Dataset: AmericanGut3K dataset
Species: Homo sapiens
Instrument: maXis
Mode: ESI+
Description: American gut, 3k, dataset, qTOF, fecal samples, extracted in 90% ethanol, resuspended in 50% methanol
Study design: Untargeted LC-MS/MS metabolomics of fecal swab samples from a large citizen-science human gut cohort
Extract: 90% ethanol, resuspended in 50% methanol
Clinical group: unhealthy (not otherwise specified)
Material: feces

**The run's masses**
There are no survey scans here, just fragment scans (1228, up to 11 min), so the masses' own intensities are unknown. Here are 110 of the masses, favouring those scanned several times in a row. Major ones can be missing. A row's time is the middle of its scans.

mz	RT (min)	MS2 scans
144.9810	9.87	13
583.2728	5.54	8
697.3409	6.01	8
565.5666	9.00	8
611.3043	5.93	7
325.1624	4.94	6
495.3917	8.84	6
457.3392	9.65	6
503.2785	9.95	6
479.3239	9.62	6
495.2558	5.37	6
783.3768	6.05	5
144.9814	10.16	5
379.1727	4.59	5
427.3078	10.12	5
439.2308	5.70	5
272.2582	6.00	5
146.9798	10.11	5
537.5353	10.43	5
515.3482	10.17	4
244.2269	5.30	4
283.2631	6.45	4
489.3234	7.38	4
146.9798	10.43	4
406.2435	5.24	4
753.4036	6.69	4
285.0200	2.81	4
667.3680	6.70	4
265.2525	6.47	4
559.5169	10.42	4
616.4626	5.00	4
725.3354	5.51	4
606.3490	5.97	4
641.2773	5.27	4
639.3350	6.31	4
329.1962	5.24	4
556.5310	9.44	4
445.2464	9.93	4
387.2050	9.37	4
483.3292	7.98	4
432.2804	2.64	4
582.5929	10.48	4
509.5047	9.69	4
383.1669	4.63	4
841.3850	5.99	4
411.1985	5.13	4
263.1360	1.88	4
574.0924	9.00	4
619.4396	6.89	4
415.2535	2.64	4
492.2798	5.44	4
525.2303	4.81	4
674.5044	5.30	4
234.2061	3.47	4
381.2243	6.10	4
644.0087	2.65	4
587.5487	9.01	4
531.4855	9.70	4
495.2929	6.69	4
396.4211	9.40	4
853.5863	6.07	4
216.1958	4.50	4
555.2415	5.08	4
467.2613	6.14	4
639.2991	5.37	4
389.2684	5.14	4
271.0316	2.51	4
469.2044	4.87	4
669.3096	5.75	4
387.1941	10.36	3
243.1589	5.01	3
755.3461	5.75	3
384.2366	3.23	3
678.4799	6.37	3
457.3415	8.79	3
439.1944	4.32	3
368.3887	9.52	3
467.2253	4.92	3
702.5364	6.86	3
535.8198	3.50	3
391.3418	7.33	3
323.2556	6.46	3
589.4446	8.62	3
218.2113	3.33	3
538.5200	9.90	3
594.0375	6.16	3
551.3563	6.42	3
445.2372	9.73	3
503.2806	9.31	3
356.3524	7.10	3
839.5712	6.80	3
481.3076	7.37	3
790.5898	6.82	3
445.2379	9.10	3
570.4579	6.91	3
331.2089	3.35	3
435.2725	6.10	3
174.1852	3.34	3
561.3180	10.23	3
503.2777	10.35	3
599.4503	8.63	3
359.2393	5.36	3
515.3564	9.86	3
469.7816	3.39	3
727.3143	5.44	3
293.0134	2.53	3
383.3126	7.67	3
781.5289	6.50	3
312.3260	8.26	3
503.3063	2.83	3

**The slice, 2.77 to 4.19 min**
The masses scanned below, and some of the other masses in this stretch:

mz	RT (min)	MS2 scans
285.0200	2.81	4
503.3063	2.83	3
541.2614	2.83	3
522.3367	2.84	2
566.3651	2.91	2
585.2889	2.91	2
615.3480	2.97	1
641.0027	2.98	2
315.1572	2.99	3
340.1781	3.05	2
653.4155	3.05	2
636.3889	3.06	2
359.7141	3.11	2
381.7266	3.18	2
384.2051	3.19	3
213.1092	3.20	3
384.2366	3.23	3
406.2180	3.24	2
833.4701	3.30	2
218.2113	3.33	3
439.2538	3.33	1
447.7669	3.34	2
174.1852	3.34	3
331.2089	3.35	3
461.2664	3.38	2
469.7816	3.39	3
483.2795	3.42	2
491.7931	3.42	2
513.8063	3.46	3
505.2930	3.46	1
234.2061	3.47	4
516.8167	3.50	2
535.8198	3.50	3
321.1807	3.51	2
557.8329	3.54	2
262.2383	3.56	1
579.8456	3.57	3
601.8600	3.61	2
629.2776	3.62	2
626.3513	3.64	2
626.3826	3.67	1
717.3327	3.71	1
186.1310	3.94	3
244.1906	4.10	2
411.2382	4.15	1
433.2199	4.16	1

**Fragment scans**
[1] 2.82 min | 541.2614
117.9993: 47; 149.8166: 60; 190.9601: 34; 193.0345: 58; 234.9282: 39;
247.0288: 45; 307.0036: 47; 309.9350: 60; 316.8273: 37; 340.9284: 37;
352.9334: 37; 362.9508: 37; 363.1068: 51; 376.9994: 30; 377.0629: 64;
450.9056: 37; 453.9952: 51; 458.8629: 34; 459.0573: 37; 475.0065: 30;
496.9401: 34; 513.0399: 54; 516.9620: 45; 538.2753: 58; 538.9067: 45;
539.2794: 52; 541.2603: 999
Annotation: Ion formula probably C22H46KO12+. A better scan would help confirm this.

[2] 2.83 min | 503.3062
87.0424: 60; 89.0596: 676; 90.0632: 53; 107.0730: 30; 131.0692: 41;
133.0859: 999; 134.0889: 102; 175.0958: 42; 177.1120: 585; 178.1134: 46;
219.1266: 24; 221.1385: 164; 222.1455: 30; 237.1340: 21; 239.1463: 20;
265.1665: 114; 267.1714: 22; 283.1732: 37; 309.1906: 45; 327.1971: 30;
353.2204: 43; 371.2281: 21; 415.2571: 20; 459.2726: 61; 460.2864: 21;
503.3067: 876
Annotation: Level 2: undecaethylene glycol | C22H46O12 | [M+H]+ | C(COCCOCCOCCOCCOCCOCCOCCO)OCCOCCOCCO. Belongs to Organic oxygen compounds > Organooxygen compounds.
Peak formulas, by exact mass:
  503.3067 = C22H47O12+ precursor
  283.1732 = C12H27O7+ from *OCCOCCOCCOCCOCCOCCO
  221.1385 = C10H21O5+ from *CCOCCOCCOCCOCCO
  177.1120 = C8H17O4+ from *CCOCCOCCOCCO
  175.0958 = C8H15O4+
  133.0859 = C6H13O3+ from *CCOCCOCCO
  131.0692 = C6H11O3+
  89.0596 = C4H9O2+ from *CCOCCO

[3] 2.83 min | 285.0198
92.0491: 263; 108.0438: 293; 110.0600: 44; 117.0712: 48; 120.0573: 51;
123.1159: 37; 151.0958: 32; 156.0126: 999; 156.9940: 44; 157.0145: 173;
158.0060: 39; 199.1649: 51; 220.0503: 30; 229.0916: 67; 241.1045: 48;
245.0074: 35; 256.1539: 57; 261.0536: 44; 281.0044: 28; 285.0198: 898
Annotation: The ion is C10H10ClN4O2S+. A better scan would help confirm this.

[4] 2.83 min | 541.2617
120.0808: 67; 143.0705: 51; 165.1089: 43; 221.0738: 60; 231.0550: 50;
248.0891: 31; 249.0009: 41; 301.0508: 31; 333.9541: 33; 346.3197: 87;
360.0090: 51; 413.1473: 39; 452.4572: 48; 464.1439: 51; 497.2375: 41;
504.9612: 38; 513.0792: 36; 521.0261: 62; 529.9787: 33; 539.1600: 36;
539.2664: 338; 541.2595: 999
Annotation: Elutes with scan 2, and the two masses fit one molecule, C22H46O12, as [M+H]+ there and [M+K]+ here. Without that clue: Low-mass fragments fit 143.0705 C7H11O3+, 120.0808 C8H10N+.

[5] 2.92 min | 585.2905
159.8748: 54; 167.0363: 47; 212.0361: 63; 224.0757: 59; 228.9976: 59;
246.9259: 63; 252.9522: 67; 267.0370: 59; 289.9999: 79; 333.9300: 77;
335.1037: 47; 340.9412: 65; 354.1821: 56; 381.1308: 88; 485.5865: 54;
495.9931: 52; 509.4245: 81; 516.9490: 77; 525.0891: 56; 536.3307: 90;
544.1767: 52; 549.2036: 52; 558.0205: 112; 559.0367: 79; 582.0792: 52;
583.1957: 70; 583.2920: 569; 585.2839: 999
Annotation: Ion formula probably C24H50KO13+. A better scan would help confirm this.

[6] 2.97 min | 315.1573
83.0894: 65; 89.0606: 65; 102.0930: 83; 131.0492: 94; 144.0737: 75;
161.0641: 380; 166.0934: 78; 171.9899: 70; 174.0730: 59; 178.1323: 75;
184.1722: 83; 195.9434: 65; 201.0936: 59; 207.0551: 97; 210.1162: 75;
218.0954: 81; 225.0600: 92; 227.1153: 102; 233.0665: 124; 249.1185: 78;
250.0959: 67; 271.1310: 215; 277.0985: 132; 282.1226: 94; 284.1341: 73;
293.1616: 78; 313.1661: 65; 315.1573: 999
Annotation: Ion formula probably C19H23O4+. A better scan would help confirm this.

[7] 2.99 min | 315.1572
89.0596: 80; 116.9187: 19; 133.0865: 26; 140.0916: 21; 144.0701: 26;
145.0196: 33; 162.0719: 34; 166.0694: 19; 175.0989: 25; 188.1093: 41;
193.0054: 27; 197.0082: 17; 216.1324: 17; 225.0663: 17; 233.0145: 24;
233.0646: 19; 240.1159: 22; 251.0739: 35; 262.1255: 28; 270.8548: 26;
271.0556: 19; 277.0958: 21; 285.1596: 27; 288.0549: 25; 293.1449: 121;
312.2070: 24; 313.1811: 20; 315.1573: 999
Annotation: Ion formula probably C19H23O4+. A better scan would help confirm this.

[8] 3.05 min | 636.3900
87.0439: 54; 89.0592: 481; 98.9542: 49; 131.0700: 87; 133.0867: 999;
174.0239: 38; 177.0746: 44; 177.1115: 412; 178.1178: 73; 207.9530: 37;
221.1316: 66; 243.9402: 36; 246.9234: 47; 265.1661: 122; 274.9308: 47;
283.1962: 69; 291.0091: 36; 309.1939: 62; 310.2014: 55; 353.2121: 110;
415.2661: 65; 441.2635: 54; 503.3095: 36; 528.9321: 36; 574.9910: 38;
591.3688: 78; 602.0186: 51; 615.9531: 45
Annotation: Low-mass fragments fit 89.0592 C4H9O2+, 87.0439 C4H7O2+.

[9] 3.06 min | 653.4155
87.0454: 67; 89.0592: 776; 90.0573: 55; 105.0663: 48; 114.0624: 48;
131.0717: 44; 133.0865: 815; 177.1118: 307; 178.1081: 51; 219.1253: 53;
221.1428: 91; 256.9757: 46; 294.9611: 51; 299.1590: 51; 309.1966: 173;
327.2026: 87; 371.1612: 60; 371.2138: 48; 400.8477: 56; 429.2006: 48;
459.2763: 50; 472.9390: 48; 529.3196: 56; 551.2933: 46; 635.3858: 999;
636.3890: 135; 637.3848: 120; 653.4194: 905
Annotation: Low-mass fragments fit 133.0865 C6H13O3+, 89.0592 C4H9O2+.

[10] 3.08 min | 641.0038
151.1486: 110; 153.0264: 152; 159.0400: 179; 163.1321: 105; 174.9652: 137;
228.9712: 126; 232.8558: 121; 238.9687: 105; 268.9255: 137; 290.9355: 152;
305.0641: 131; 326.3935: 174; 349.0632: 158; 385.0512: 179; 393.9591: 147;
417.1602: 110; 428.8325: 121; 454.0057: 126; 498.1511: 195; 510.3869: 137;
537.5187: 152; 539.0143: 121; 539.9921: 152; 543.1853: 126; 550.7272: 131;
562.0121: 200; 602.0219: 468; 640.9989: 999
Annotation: Low-mass fragments fit 163.1321 C8H19O3+, 151.1486 C11H19+.

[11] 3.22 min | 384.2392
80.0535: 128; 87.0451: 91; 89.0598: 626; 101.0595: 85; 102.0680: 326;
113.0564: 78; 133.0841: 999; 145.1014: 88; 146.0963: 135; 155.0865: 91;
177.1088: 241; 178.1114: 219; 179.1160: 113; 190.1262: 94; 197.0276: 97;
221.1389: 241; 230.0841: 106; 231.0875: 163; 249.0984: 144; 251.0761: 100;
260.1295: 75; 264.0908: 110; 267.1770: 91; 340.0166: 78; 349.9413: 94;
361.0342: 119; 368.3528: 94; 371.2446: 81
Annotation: Ion formula probably C20H34NO6+. A better scan would help confirm this.

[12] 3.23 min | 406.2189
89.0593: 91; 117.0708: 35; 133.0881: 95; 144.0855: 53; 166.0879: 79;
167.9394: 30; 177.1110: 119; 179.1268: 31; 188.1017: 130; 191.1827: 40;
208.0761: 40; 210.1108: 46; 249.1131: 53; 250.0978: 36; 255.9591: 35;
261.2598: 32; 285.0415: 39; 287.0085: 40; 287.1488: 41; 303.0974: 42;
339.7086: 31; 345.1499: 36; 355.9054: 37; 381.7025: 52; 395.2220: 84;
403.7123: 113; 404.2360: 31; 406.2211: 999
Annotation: Ion formula probably C20H33NNaO6+. Another ion of the same compound would help confirm this.

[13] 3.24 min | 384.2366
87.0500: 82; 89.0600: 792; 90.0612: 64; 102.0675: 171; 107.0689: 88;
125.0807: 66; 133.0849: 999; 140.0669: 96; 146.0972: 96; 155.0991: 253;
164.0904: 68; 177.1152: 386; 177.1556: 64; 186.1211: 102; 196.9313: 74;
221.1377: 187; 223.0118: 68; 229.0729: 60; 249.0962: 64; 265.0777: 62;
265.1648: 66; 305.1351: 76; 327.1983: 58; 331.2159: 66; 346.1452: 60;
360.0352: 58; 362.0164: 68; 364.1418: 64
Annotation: Likely formula C20H33NO6 ([M+H]+, ion C20H34NO6+). A better scan would help confirm this. Confidence 0.72.
Peak formulas, by exact mass:
  265.1648 = C12H25O6+
  221.1377 = C10H21O5+
  177.1152 = C11H15NO+•
  164.0904 = C6H14NO4+
  133.0849 = C6H13O3+
  89.0600 = C4H9O2+

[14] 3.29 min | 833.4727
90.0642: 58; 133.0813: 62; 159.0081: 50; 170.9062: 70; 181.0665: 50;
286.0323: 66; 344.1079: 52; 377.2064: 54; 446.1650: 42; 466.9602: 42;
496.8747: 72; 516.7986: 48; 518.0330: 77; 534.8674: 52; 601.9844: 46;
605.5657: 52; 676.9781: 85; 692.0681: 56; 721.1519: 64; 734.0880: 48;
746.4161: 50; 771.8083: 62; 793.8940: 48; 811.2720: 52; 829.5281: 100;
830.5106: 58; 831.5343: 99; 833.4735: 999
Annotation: Ion formula probably C36H74NaO19+. Another ion of the same compound would help confirm this.

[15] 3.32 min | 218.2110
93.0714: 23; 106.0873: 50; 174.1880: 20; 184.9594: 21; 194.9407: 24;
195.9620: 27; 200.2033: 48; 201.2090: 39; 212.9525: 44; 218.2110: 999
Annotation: Ion formula probably C12H28NO2+.

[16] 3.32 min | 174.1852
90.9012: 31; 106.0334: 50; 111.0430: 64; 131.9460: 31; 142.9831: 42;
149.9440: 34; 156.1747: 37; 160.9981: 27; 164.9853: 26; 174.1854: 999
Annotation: Likely formula C10H23NO ([M+H]+, ion C10H24NO+).

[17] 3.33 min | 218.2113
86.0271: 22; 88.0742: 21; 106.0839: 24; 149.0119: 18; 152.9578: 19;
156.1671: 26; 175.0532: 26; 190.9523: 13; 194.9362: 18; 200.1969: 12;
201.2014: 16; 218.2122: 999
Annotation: Ion formula probably C12H28NO2+.

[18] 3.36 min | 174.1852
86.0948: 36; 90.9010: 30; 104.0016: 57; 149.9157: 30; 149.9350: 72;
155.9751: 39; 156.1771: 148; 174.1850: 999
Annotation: Ion formula probably C10H24NO+.

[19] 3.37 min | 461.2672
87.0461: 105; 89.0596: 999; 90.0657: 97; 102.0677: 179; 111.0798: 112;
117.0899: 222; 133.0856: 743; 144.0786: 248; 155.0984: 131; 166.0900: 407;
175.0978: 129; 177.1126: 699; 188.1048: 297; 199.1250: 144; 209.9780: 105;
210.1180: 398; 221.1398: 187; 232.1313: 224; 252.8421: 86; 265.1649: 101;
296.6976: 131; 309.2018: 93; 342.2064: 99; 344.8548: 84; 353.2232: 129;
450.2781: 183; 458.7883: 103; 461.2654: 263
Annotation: Low-mass fragments fit 89.0596 C4H9O2+. Ranked ion formulas (unconfirmed): C22H41N2O6S+ 0.09.

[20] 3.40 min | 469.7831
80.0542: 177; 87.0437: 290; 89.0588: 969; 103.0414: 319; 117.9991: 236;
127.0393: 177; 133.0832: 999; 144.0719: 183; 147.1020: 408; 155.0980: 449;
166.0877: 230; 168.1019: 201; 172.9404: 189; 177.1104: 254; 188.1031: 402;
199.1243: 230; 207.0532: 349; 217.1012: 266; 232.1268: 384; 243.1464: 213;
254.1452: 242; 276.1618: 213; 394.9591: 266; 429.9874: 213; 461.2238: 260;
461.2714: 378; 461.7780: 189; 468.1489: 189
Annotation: Low-mass fragments fit 147.1020 C7H15O3+, 127.0393 C6H7O3+, 89.0588 C4H9O2+, 87.0437 C4H7O2+.

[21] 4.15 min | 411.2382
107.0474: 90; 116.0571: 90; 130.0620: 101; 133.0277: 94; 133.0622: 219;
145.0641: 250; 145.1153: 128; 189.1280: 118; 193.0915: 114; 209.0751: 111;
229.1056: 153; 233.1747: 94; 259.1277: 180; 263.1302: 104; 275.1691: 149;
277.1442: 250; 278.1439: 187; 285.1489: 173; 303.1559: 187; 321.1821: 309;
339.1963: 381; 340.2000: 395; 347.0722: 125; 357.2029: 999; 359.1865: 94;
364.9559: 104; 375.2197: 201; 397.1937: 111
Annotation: Likely formula C22H34O7 ([M+H]+, ion C22H35O7+).

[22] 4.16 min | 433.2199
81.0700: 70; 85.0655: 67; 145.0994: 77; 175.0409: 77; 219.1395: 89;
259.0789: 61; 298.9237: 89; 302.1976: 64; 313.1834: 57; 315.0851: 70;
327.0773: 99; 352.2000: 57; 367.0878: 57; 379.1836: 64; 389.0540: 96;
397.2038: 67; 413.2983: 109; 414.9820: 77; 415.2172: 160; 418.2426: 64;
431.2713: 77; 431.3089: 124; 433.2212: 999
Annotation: Comes out with scan 21, and together they fit one molecule, C22H34O7, as [M+H]+ there and [M+Na]+ here. That would make the ion C22H34NaO7+.

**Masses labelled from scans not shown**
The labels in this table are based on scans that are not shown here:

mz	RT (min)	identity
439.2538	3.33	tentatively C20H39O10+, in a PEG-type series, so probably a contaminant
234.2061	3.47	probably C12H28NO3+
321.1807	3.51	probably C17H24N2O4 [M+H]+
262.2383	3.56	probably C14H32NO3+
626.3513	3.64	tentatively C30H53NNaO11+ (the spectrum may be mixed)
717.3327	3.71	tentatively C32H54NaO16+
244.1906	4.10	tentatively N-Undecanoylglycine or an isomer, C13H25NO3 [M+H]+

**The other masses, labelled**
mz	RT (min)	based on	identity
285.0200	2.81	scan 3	probably C10H10ClN4O2S+
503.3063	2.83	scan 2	putatively undecaethylene glycol, C22H46O12 [M+H]+, usually a lab contaminant
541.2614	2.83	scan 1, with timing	probably [M+K]+ of the molecule that gives 503.3063 (putatively undecaethylene glycol), usually a lab contaminant
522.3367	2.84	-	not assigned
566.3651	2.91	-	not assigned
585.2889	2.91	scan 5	tentatively C24H50KO13+
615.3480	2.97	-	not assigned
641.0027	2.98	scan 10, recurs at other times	not assigned (perhaps background, or a peak's tail)
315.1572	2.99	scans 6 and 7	tentatively C19H23O4+
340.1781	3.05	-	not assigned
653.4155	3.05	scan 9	not assigned
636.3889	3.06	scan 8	not assigned
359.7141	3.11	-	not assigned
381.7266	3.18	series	probably a PEG-type polymer or detergent, in a series with steps of C2H4O
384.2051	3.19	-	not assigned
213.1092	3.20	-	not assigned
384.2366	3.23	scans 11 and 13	probably C20H33NO6 [M+H]+
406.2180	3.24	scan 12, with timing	probably [M+Na]+ of the molecule that gives 384.2366 (C20H33NO6)
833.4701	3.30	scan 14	tentatively C36H74NaO19+
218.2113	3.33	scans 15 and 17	tentatively C12H28NO2+
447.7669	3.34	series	probably a PEG-type polymer or detergent, in a series with steps of C2H4O
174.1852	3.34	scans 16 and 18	probably C10H23NO [M+H]+
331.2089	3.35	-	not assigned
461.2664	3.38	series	probably a PEG-type polymer or detergent, in a series with steps of C2H4O
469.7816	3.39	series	probably a PEG-type polymer or detergent, in a series with steps of C2H4O
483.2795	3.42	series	probably a PEG-type polymer or detergent, in a series with steps of C2H4O
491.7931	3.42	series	probably a PEG-type polymer or detergent, in a series with steps of C2H4O
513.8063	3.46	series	probably a PEG-type polymer or detergent, in a series with steps of C2H4O
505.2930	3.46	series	probably a PEG-type polymer or detergent, in a series with steps of C2H4O
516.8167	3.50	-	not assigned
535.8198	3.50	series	probably a PEG-type polymer or detergent, in a series with steps of C2H4O
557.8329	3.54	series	probably a PEG-type polymer or detergent, in a series with steps of C2H4O
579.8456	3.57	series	probably a PEG-type polymer or detergent, in a series with steps of C2H4O
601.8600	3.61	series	probably a PEG-type polymer or detergent, in a series with steps of C2H4O
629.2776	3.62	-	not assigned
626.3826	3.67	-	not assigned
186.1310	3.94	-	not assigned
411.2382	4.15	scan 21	probably C22H34O7 [M+H]+
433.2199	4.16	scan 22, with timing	probably [M+Na]+ of the molecule that gives 411.2382 (C22H34O7)

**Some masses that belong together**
- At 2.83 min, 2 masses probably come from one molecule, putatively undecaethylene glycol (C22H46O12), usually a lab contaminant: 503.3063 [M+H]+ and 541.2614 [M+K]+.
- At 3.23 min, 2 masses probably come from one molecule, C20H33NO6: 384.2366 [M+H]+ and 406.2180 [M+Na]+.
- At 4.15 min, 2 masses probably come from one molecule, C22H34O7: 411.2382 [M+H]+ and 433.2199 [M+Na]+.